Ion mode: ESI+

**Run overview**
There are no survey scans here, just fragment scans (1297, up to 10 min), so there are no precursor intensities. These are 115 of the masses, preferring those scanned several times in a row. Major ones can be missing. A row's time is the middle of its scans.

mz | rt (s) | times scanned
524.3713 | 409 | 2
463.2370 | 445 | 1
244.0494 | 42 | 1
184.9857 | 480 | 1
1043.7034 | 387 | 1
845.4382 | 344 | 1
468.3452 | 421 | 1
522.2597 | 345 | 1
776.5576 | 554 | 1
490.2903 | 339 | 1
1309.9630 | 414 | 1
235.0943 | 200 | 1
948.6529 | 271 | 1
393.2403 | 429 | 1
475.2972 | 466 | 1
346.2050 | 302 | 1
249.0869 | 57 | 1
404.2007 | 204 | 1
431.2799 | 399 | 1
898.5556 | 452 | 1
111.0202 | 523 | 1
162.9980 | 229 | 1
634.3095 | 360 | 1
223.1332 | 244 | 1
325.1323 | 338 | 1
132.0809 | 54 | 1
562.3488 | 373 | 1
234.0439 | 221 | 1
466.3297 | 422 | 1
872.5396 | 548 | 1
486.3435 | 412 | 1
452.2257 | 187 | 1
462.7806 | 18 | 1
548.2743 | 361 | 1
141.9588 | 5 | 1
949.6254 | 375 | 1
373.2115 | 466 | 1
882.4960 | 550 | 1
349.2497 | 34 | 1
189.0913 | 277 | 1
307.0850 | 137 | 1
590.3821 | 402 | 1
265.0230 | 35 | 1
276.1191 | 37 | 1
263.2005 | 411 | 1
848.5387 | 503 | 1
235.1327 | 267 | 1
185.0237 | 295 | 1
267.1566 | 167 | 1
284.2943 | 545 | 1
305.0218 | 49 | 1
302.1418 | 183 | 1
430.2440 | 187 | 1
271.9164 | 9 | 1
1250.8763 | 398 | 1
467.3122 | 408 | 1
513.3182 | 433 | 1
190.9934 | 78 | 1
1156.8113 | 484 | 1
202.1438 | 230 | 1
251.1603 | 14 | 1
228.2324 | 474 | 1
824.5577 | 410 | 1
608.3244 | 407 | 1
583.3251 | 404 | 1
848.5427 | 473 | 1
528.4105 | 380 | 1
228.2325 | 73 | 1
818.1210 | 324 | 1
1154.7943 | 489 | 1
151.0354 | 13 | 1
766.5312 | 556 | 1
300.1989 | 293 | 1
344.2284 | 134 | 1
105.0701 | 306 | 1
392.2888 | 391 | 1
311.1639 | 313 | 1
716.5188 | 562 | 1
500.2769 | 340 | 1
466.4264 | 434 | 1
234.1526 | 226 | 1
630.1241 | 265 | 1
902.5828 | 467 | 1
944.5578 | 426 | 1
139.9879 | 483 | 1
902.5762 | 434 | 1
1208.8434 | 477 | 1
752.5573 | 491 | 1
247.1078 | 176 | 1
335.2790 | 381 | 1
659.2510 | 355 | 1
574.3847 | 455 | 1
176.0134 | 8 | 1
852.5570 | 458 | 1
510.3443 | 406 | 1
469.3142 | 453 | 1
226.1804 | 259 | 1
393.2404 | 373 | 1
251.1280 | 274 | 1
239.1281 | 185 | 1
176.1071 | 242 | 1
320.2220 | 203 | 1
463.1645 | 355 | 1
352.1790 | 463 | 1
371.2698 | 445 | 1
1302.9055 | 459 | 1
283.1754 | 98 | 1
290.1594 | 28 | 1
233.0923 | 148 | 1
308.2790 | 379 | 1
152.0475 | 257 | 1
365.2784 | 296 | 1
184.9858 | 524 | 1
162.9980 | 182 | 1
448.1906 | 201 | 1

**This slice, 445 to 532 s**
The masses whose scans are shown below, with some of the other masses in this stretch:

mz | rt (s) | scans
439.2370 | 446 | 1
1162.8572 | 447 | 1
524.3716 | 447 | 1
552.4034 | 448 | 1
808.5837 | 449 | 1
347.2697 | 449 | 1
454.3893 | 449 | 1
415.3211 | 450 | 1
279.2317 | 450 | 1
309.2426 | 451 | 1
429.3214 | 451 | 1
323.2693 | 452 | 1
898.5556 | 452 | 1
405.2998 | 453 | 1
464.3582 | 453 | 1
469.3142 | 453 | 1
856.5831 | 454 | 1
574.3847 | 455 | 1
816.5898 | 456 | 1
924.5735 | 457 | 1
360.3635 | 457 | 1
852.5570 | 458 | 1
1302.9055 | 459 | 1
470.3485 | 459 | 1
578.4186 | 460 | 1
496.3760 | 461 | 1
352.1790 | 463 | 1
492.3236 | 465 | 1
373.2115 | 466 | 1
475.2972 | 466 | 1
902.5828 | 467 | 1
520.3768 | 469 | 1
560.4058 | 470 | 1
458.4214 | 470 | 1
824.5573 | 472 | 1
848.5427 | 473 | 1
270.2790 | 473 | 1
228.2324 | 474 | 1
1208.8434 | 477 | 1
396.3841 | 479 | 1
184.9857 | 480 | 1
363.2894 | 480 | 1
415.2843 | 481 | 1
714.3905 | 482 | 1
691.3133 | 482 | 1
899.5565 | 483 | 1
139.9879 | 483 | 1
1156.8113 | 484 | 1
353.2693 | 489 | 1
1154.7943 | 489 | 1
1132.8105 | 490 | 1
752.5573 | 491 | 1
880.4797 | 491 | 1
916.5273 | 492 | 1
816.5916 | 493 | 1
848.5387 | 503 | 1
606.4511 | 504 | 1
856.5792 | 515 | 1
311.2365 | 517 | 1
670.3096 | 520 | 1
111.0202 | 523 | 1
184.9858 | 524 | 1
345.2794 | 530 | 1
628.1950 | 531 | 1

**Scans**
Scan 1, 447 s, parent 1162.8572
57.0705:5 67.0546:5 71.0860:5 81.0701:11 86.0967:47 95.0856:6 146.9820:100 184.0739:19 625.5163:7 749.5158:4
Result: Small ions: 95.0856 C7H11+, 86.0967 C5H12N+, 81.0701 C6H9+, 71.0860 C5H11+, 67.0546 C5H7+.

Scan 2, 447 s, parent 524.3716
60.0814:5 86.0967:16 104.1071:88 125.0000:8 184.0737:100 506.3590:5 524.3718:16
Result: LPC 18:0, C26H54NO7P, [M+H]+; lysophosphatidylcholine by its class-specific fragments.
Peak assignments: m/z 60.0814 C3H10N+; m/z 86.0967 C5H12N+; m/z 104.1071 C5H14NO+; m/z 125.0000 C2H6O4P+; m/z 184.0737 C5H15NO4P+; m/z 524.3718 C26H55NO7P+ (precursor)

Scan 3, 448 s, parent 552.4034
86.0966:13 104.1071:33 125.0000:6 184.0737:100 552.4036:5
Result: Level 3: LPC 20:0 | C28H58NO7P | [M+H]+.
Peak assignments: m/z 86.0966 C5H12N+; m/z 104.1071 C5H14NO+; m/z 125.0000 C2H6O4P+; m/z 184.0737 C5H15NO4P+; m/z 552.4036 C28H59NO7P+ (precursor)

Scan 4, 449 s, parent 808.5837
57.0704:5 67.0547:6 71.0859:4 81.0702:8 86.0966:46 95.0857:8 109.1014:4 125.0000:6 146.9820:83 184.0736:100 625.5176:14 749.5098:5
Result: Tentative composition C44H84NNaO8P+. (p = 0.52).
Peak assignments: m/z 57.0704 C4H9+; m/z 67.0547 C5H7+; m/z 71.0859 C5H11+; m/z 81.0702 C6H9+; m/z 86.0966 C5H12N+; m/z 95.0857 C7H11+; m/z 109.1014 C8H13+; m/z 146.9820 C2H5NaO4P+; m/z 749.5098 C41H75NaO8P+ (loss of C3H9N)

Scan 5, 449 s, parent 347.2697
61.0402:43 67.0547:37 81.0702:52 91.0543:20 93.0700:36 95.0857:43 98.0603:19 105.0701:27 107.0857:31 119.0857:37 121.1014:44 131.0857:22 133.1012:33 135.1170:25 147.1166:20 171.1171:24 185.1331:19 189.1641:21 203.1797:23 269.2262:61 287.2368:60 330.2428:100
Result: Ion C21H35N2O2+, likely [M+H]+ of C21H34N2O2; structure open. (p = 0.87).
Chance of each structure for C21H34N2O2 [M+H]+: CCCCCC=CCC=CCC=CCC=CCCCC(=O)NC(N)=O (in silico): 19%; none of these: 81%
Peak assignments: m/z 67.0547 C5H7+; m/z 81.0702 C6H9+; m/z 91.0543 C7H7+; m/z 93.0700 C7H9+; m/z 95.0857 C7H11+; m/z 98.0603 C5H8NO+; m/z 105.0701 C8H9+; m/z 107.0857 C8H11+; m/z 119.0857 C9H11+; m/z 121.1014 C9H13+; m/z 131.0857 C10H11+; m/z 133.1012 C10H13+; m/z 135.1170 C10H15+; m/z 147.1166 C11H15+; m/z 171.1171 C13H15+; m/z 185.1331 C14H17+; m/z 189.1641 C14H21+; m/z 203.1797 C15H23+; m/z 269.2262 C20H29+ (loss of CH6N2O2); m/z 287.2368 C20H31O+ (loss of CH4N2O); m/z 330.2428 C21H32NO2+ (loss of NH3)

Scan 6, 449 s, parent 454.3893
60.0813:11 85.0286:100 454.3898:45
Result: [M+H]+ of CAR 20:1, C27H51NO4 (rule-based lipid annotation).
Peak assignments: m/z 60.0813 C3H10N+; m/z 85.0286 C4H5O2+; m/z 454.3898 C27H52NO4+ (precursor)

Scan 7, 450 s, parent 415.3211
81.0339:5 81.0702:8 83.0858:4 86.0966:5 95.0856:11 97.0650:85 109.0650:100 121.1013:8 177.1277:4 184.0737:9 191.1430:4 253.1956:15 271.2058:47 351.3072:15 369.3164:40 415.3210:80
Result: Ion C27H43O3+, likely [M+H]+ of C27H42O3; structure open. (p = 0.97). Class: Steroids and steroid derivatives.
Chance of each structure for C27H42O3 [M+H]+: CC(C)CCCC(C(=O)O)C1CCC2C3CCC4=CC(=O)CCC4(C)C3CCC12C (in silico): 16%; Delta4-dafachronate, CC(CCCC(C)C1CCC2C3CCC4=CC(=O)CCC4(C)C3CCC12C)C(=O)O: 10%; CC(CO)CCC1OC2CC3C4CCC5=CC(=O)CCC5(C)C4CCC3(C)C2C1C: 3%; CC(CO)CCCC(C)C1C(=O)CC2C3CCC4=CC(=O)CCC4(C)C3CCC21C: 3%; none of these: 68%
Peak assignments: m/z 81.0339 C5H5O+; m/z 81.0702 C6H9+; m/z 83.0858 C6H11+; m/z 95.0856 C7H11+; m/z 97.0650 C6H9O+; m/z 109.0650 C7H9O+; m/z 121.1013 C9H13+; m/z 177.1277 C12H17O+; m/z 191.1430 C13H19O+; m/z 253.1956 C19H25+; m/z 271.2058 C19H27O+; m/z 369.3164 C26H41O+ (loss of CH2O2); m/z 415.3210 C27H43O3+ (precursor)

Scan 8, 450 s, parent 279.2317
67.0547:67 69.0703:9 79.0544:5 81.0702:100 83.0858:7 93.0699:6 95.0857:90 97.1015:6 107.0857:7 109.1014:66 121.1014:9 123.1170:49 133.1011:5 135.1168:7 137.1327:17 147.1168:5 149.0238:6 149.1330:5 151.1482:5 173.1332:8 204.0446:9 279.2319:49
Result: Composition C18H31O2+; not identified further. (p = 1.00). Class: Fatty Acyls.
Peak assignments: m/z 67.0547 C5H7+; m/z 69.0703 C5H9+; m/z 79.0544 C6H7+; m/z 81.0702 C6H9+; m/z 83.0858 C6H11+; m/z 93.0699 C7H9+; m/z 95.0857 C7H11+; m/z 97.1015 C7H13+; m/z 107.0857 C8H11+; m/z 109.1014 C8H13+; m/z 121.1014 C9H13+; m/z 123.1170 C9H15+; m/z 133.1011 C10H13+; m/z 135.1168 C10H15+; m/z 137.1327 C10H17+; m/z 147.1168 C11H15+; m/z 149.1330 C11H17+; m/z 151.1482 C11H19+; m/z 279.2319 C18H31O2+ (precursor)

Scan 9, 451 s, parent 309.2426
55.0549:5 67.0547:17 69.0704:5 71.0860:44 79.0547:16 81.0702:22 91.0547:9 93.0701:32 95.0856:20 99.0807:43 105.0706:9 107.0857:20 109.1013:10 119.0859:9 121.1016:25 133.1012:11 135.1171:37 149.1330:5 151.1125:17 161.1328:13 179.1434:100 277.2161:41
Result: Composition C19H33O3+; not identified further. (p = 1.00). Class: Fatty Acyls.
Peak assignments: m/z 55.0549 C4H7+; m/z 67.0547 C5H7+; m/z 69.0704 C5H9+; m/z 71.0860 C5H11+; m/z 79.0547 C6H7+; m/z 81.0702 C6H9+; m/z 91.0547 C7H7+; m/z 93.0701 C7H9+; m/z 95.0856 C7H11+; m/z 99.0807 C6H11O+; m/z 105.0706 C8H9+; m/z 107.0857 C8H11+; m/z 109.1013 C8H13+; m/z 119.0859 C9H11+; m/z 121.1016 C9H13+; m/z 133.1012 C10H13+; m/z 135.1171 C10H15+; m/z 149.1330 C11H17+; m/z 151.1125 C10H15O+; m/z 161.1328 C12H17+; m/z 179.1434 C12H19O+; m/z 277.2161 C18H29O2+ (loss of CH4O)

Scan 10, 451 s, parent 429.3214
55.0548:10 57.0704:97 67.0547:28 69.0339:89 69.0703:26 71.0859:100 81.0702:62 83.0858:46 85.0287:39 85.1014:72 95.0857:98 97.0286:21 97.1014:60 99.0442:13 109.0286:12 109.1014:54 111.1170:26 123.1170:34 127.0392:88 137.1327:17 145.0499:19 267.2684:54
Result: Composition C24H45O6+; not identified further. (p = 0.99).
Peak assignments: m/z 55.0548 C4H7+; m/z 57.0704 C4H9+; m/z 67.0547 C5H7+; m/z 69.0339 C4H5O+; m/z 69.0703 C5H9+; m/z 71.0859 C5H11+; m/z 81.0702 C6H9+; m/z 83.0858 C6H11+; m/z 85.0287 C4H5O2+; m/z 85.1014 C6H13+; m/z 95.0857 C7H11+; m/z 97.0286 C5H5O2+; m/z 97.1014 C7H13+; m/z 99.0442 C5H7O2+; m/z 109.0286 C6H5O2+; m/z 109.1014 C8H13+; m/z 111.1170 C8H15+; m/z 123.1170 C9H15+; m/z 127.0392 C6H7O3+; m/z 137.1327 C10H17+; m/z 145.0499 C6H9O4+; m/z 267.2684 C18H35O+

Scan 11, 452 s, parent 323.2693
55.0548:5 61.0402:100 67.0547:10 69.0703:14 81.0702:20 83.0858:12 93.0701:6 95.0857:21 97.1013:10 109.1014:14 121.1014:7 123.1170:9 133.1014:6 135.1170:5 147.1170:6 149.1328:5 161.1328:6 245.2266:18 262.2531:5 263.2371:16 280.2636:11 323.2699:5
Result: Level 4: C19H35N2O2+.
Peak assignments: m/z 55.0548 C4H7+; m/z 67.0547 C5H7+; m/z 69.0703 C5H9+; m/z 81.0702 C6H9+; m/z 83.0858 C6H11+; m/z 93.0701 C7H9+; m/z 95.0857 C7H11+; m/z 97.1013 C7H13+; m/z 109.1014 C8H13+; m/z 121.1014 C9H13+; m/z 123.1170 C9H15+; m/z 133.1014 C10H13+; m/z 135.1170 C10H15+; m/z 147.1170 C11H15+; m/z 149.1328 C11H17+; m/z 161.1328 C12H17+; m/z 245.2266 C18H29+ (loss of CH6N2O2); m/z 262.2531 C18H32N+ (loss of CH3NO2); m/z 263.2371 C18H31O+ (loss of CH4N2O); m/z 280.2636 C18H34NO+ (loss of HNCO); m/z 323.2699 C19H35N2O2+ (precursor)

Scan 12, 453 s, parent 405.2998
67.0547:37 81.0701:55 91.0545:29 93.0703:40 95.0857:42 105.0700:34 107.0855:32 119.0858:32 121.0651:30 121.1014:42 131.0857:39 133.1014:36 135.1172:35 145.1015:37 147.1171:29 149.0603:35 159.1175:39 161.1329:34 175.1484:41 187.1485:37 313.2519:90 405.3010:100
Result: Composition C25H41O4+; not identified further. (p = 1.00). Class: Glycerolipids.
Peak assignments: m/z 67.0547 C5H7+; m/z 81.0701 C6H9+; m/z 91.0545 C7H7+; m/z 93.0703 C7H9+; m/z 95.0857 C7H11+; m/z 105.0700 C8H9+; m/z 107.0855 C8H11+; m/z 119.0858 C9H11+; m/z 121.0651 C8H9O+; m/z 121.1014 C9H13+; m/z 131.0857 C10H11+; m/z 133.1014 C10H13+; m/z 135.1172 C10H15+; m/z 145.1015 C11H13+; m/z 147.1171 C11H15+; m/z 149.0603 C9H9O2+; m/z 159.1175 C12H15+; m/z 161.1329 C12H17+; m/z 175.1484 C13H19+; m/z 187.1485 C14H19+; m/z 313.2519 C22H33O+ (loss of C3H8O3); m/z 405.3010 C25H41O4+ (precursor)

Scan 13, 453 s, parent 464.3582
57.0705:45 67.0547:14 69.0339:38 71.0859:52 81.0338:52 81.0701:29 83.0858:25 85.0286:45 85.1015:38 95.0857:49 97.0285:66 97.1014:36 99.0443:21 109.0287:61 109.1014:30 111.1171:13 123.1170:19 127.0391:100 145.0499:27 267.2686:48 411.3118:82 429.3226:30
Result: Ion C24H50NO7+, likely [M+NH4]+ of C24H46O7; structure open. (p = 0.99).
Chance of each structure for C24H46O7 [M+NH4]+: CCCCCCCCCCCCCCCCCC(=O)OCC1OC(O)C(O)C(O)C1O: 19%; CCCCCCCCCCCCCCCCCC(=O)OC1C(O)C(O)C(O)C(O)C1O: 6%; CCCCCCCCCCCCCCCC(=O)OCC1OC(OCC)C(O)C(O)C1O: 5%; none of these: 70%
Peak assignments: m/z 57.0705 C4H9+; m/z 67.0547 C5H7+; m/z 69.0339 C4H5O+; m/z 71.0859 C5H11+; m/z 81.0338 C5H5O+; m/z 81.0701 C6H9+; m/z 83.0858 C6H11+; m/z 85.0286 C4H5O2+; m/z 85.1015 C6H13+; m/z 95.0857 C7H11+; m/z 97.0285 C5H5O2+; m/z 97.1014 C7H13+; m/z 99.0443 C5H7O2+; m/z 109.0287 C6H5O2+; m/z 109.1014 C8H13+; m/z 111.1171 C8H15+; m/z 123.1170 C9H15+; m/z 127.0391 C6H7O3+; m/z 145.0499 C6H9O4+; m/z 267.2686 C18H35O+; m/z 411.3118 C24H43O5+ (loss of 2 H2O + NH3); m/z 429.3226 C24H45O6+ (loss of H2O + NH3)

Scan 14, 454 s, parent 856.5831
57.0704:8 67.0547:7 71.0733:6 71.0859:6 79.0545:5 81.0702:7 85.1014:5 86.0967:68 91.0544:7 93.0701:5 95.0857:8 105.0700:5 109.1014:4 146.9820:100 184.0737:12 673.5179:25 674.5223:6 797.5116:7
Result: Ion C48H84NNaO8P+, likely [M+Na]+ of C48H84NO8P; structure open. (p = 0.90). Class: Glycerophospholipids.
Peak assignments: m/z 57.0704 C4H9+; m/z 67.0547 C5H7+; m/z 71.0859 C5H11+; m/z 79.0545 C6H7+; m/z 81.0702 C6H9+; m/z 85.1014 C6H13+; m/z 86.0967 C5H12N+; m/z 91.0544 C7H7+; m/z 93.0701 C7H9+; m/z 95.0857 C7H11+; m/z 105.0700 C8H9+; m/z 109.1014 C8H13+; m/z 146.9820 C2H5NaO4P+; m/z 797.5116 C45H75NaO8P+ (loss of C3H9N)

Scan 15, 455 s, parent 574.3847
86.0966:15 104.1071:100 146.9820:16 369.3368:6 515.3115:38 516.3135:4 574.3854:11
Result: Ion C28H58NNaO7P+, likely [M+Na]+ of C28H58NO7P; structure open. (p = 1.00). Class: Glycerophospholipids.
Peak assignments: m/z 86.0966 C5H12N+; m/z 104.1071 C5H14NO+; m/z 146.9820 C2H5NaO4P+; m/z 369.3368 C23H45O3+; m/z 515.3115 C25H49NaO7P+ (loss of C3H9N); m/z 574.3854 C28H58NNaO7P+ (precursor)

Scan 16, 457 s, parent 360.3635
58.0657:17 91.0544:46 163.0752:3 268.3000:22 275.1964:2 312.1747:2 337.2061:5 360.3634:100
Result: [M]+ of C25H46N: Cetalkonium, CCCCCCCCCCCCCCCC[N+](C)(C)Cc1ccccc1, or an isomer much like it. (p = 0.96). Class: Benzene and substituted derivatives.
Peak assignments: m/z 58.0657 C3H8N+; m/z 91.0544 C7H7+; m/z 268.3000 C18H38N+ (loss of C7H8); m/z 360.3634 C25H46N+ (precursor)

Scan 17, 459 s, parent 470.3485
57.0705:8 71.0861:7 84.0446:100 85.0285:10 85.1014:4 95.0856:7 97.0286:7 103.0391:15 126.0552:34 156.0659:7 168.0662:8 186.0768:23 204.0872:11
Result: Composition C26H48NO6+; not identified further. (p = 0.94).
Peak assignments: m/z 57.0705 C4H9+; m/z 71.0861 C5H11+; m/z 84.0446 C4H6NO+; m/z 85.0285 C4H5O2+; m/z 85.1014 C6H13+; m/z 95.0856 C7H11+; m/z 97.0286 C5H5O2+; m/z 103.0391 C4H7O3+; m/z 126.0552 C6H8NO2+; m/z 156.0659 C7H10NO3+; m/z 168.0662 C8H10NO3+; m/z 186.0768 C8H12NO4+; m/z 204.0872 C8H14NO5+

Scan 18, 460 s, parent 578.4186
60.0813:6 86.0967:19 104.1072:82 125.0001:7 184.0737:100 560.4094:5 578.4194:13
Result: LPC 22:1, C30H60NO7P, [M+H]+; lysophosphatidylcholine by its class-specific fragments.
Peak assignments: m/z 60.0813 C3H10N+; m/z 86.0967 C5H12N+; m/z 104.1072 C5H14NO+; m/z 125.0001 C2H6O4P+; m/z 184.0737 C5H15NO4P+; m/z 560.4094 C30H59NO6P+ (loss of H2O); m/z 578.4194 C30H61NO7P+ (precursor)

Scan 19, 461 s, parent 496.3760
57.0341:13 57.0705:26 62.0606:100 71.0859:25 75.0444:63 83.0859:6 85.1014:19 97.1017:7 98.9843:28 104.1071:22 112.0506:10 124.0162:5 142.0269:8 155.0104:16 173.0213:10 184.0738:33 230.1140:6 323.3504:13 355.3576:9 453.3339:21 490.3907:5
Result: Composition C25H55NO6P+; not identified further. (p = 1.00). Class: Glycerophospholipids.
Peak assignments: m/z 57.0341 C3H5O+; m/z 57.0705 C4H9+; m/z 62.0606 C2H8NO+; m/z 71.0859 C5H11+; m/z 75.0444 C3H7O2+; m/z 83.0859 C6H11+; m/z 85.1014 C6H13+; m/z 97.1017 C7H13+; m/z 98.9843 H4O4P+; m/z 104.1071 C5H14NO+; m/z 124.0162 C2H7NO3P+; m/z 142.0269 C2H9NO4P+; m/z 155.0104 C3H8O5P+; m/z 173.0213 C3H10O6P+; m/z 184.0738 C5H15NO4P+; m/z 355.3576 C23H47O2+; m/z 453.3339 C23H50O6P+ (loss of C2H5N)

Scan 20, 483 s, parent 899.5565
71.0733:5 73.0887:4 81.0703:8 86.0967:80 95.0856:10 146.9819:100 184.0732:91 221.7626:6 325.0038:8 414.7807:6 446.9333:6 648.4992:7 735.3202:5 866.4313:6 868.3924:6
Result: Small ions: 95.0856 C7H11+, 86.0967 C5H12N+, 81.0703 C6H9+.

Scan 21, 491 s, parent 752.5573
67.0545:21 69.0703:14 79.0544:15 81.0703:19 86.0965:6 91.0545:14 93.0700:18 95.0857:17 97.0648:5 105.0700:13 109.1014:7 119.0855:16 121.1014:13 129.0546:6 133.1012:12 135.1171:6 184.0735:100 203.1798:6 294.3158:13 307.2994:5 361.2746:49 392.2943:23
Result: Composition C43H79NO7P+; not identified further. (p = 1.00). Class: Glycerophospholipids.
Peak assignments: m/z 67.0545 C5H7+; m/z 69.0703 C5H9+; m/z 79.0544 C6H7+; m/z 81.0703 C6H9+; m/z 86.0965 C5H12N+; m/z 91.0545 C7H7+; m/z 93.0700 C7H9+; m/z 95.0857 C7H11+; m/z 97.0648 C6H9O+; m/z 105.0700 C8H9+; m/z 109.1014 C8H13+; m/z 119.0855 C9H11+; m/z 121.1014 C9H13+; m/z 129.0546 C6H9O3+; m/z 133.1012 C10H13+; m/z 135.1171 C10H15+; m/z 184.0735 C5H15NO4P+; m/z 203.1798 C15H23+; m/z 294.3158 C20H40N+; m/z 307.2994 C21H39O+; m/z 361.2746 C23H37O3+

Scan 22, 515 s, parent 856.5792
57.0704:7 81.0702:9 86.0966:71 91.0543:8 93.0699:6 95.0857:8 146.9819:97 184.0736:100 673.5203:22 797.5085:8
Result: Composition C48H84NNaO8P+; not identified further. (p = 0.92). Class: Glycerophospholipids.
Peak assignments: m/z 57.0704 C4H9+; m/z 81.0702 C6H9+; m/z 86.0966 C5H12N+; m/z 91.0543 C7H7+; m/z 93.0699 C7H9+; m/z 95.0857 C7H11+; m/z 146.9819 C2H5NaO4P+; m/z 797.5085 C45H75NaO8P+ (loss of C3H9N)

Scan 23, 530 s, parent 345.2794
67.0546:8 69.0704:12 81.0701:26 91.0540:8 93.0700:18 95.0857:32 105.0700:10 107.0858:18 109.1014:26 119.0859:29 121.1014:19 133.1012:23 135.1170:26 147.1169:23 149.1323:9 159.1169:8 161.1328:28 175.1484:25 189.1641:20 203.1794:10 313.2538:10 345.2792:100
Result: Composition C23H37O2+; not identified further. (p = 1.00).
Peak assignments: m/z 67.0546 C5H7+; m/z 69.0704 C5H9+; m/z 81.0701 C6H9+; m/z 91.0540 C7H7+; m/z 93.0700 C7H9+; m/z 95.0857 C7H11+; m/z 105.0700 C8H9+; m/z 107.0858 C8H11+; m/z 109.1014 C8H13+; m/z 119.0859 C9H11+; m/z 121.1014 C9H13+; m/z 133.1012 C10H13+; m/z 135.1170 C10H15+; m/z 147.1169 C11H15+; m/z 149.1323 C11H17+; m/z 159.1169 C12H15+; m/z 161.1328 C12H17+; m/z 175.1484 C13H19+; m/z 189.1641 C14H21+; m/z 203.1794 C15H23+; m/z 313.2538 C22H33O+ (loss of CH4O); m/z 345.2792 C23H37O2+ (precursor)

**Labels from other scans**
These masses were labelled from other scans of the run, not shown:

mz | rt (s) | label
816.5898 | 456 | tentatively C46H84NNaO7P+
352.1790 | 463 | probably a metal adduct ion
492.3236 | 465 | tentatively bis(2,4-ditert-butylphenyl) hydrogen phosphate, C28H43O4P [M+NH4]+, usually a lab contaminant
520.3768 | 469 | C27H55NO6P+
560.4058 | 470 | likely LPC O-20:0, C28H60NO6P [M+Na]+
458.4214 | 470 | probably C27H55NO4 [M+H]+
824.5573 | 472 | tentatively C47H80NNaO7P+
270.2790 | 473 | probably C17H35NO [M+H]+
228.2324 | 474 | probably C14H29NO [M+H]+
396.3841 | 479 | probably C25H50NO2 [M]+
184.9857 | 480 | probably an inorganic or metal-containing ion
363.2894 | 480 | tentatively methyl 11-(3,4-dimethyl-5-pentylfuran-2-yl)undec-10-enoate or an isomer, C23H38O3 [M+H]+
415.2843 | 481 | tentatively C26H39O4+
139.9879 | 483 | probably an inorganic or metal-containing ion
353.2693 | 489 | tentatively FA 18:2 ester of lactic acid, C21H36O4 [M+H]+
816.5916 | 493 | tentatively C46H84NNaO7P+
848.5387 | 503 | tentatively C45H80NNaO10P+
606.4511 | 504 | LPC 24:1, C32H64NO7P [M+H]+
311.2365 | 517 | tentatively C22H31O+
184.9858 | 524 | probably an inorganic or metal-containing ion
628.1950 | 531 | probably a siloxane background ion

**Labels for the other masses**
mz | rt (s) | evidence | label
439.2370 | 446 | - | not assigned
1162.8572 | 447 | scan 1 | not assigned
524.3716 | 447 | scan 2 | LPC 18:0, C26H54NO7P [M+H]+
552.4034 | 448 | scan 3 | LPC 20:0, C28H58NO7P [M+H]+
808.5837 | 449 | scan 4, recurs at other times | tentatively C44H84NNaO8P+ (perhaps background, or a peak's tail)
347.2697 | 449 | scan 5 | probably C21H34N2O2 [M+H]+
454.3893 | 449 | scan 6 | CAR 20:1, C27H51NO4 [M+H]+
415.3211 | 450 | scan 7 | probably C27H42O3 [M+H]+
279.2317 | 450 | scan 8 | C18H31O2+
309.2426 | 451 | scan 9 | C19H33O3+
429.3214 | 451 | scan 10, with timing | probably [M+H-H2O]+ of the molecule that gives 464.3582 (C24H46O7)
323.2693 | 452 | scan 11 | C19H35N2O2+
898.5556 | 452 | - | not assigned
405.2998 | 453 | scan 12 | C25H41O4+
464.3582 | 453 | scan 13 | probably C24H46O7 [M+NH4]+
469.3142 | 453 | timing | probably [M+Na]+ of the molecule that gives 464.3582 (C24H46O7)
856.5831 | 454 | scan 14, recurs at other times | probably C48H84NO8P [M+Na]+ (perhaps background, or a peak's tail)
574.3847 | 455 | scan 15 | probably C28H58NO7P [M+Na]+
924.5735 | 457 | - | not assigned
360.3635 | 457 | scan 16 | Cetalkonium or an isomer, C25H46N [M]+, usually a lab contaminant
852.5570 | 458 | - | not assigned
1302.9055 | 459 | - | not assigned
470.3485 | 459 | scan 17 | C26H48NO6+
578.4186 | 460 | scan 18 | LPC 22:1, C30H60NO7P [M+H]+
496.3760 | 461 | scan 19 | C25H55NO6P+
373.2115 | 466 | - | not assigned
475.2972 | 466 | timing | probably [M+H]+ of the molecule that gives 492.3236 (C28H43O4P), usually a lab contaminant
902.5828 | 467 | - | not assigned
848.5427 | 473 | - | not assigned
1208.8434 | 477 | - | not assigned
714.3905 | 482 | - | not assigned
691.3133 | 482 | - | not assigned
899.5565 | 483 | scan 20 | not assigned
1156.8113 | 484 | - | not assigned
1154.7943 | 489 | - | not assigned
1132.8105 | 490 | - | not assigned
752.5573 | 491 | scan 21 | C43H79NO7P+
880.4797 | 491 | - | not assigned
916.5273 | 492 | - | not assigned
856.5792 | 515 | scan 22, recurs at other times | C48H84NNaO8P+ (perhaps background, or a peak's tail)
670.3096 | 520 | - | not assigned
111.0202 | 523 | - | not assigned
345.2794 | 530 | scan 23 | C23H37O2+

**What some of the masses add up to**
- At 453 s, 3 masses probably come from one molecule, C24H46O7: 464.3582 [M+NH4]+, 469.3142 [M+Na]+ and 429.3214 [M+H-H2O]+.
- At 465 s, 2 masses probably come from one molecule, tentatively bis(2,4-ditert-butylphenyl) hydrogen phosphate (C28H43O4P), usually a lab contaminant: 492.3236 [M+NH4]+ and 475.2972 [M+H]+.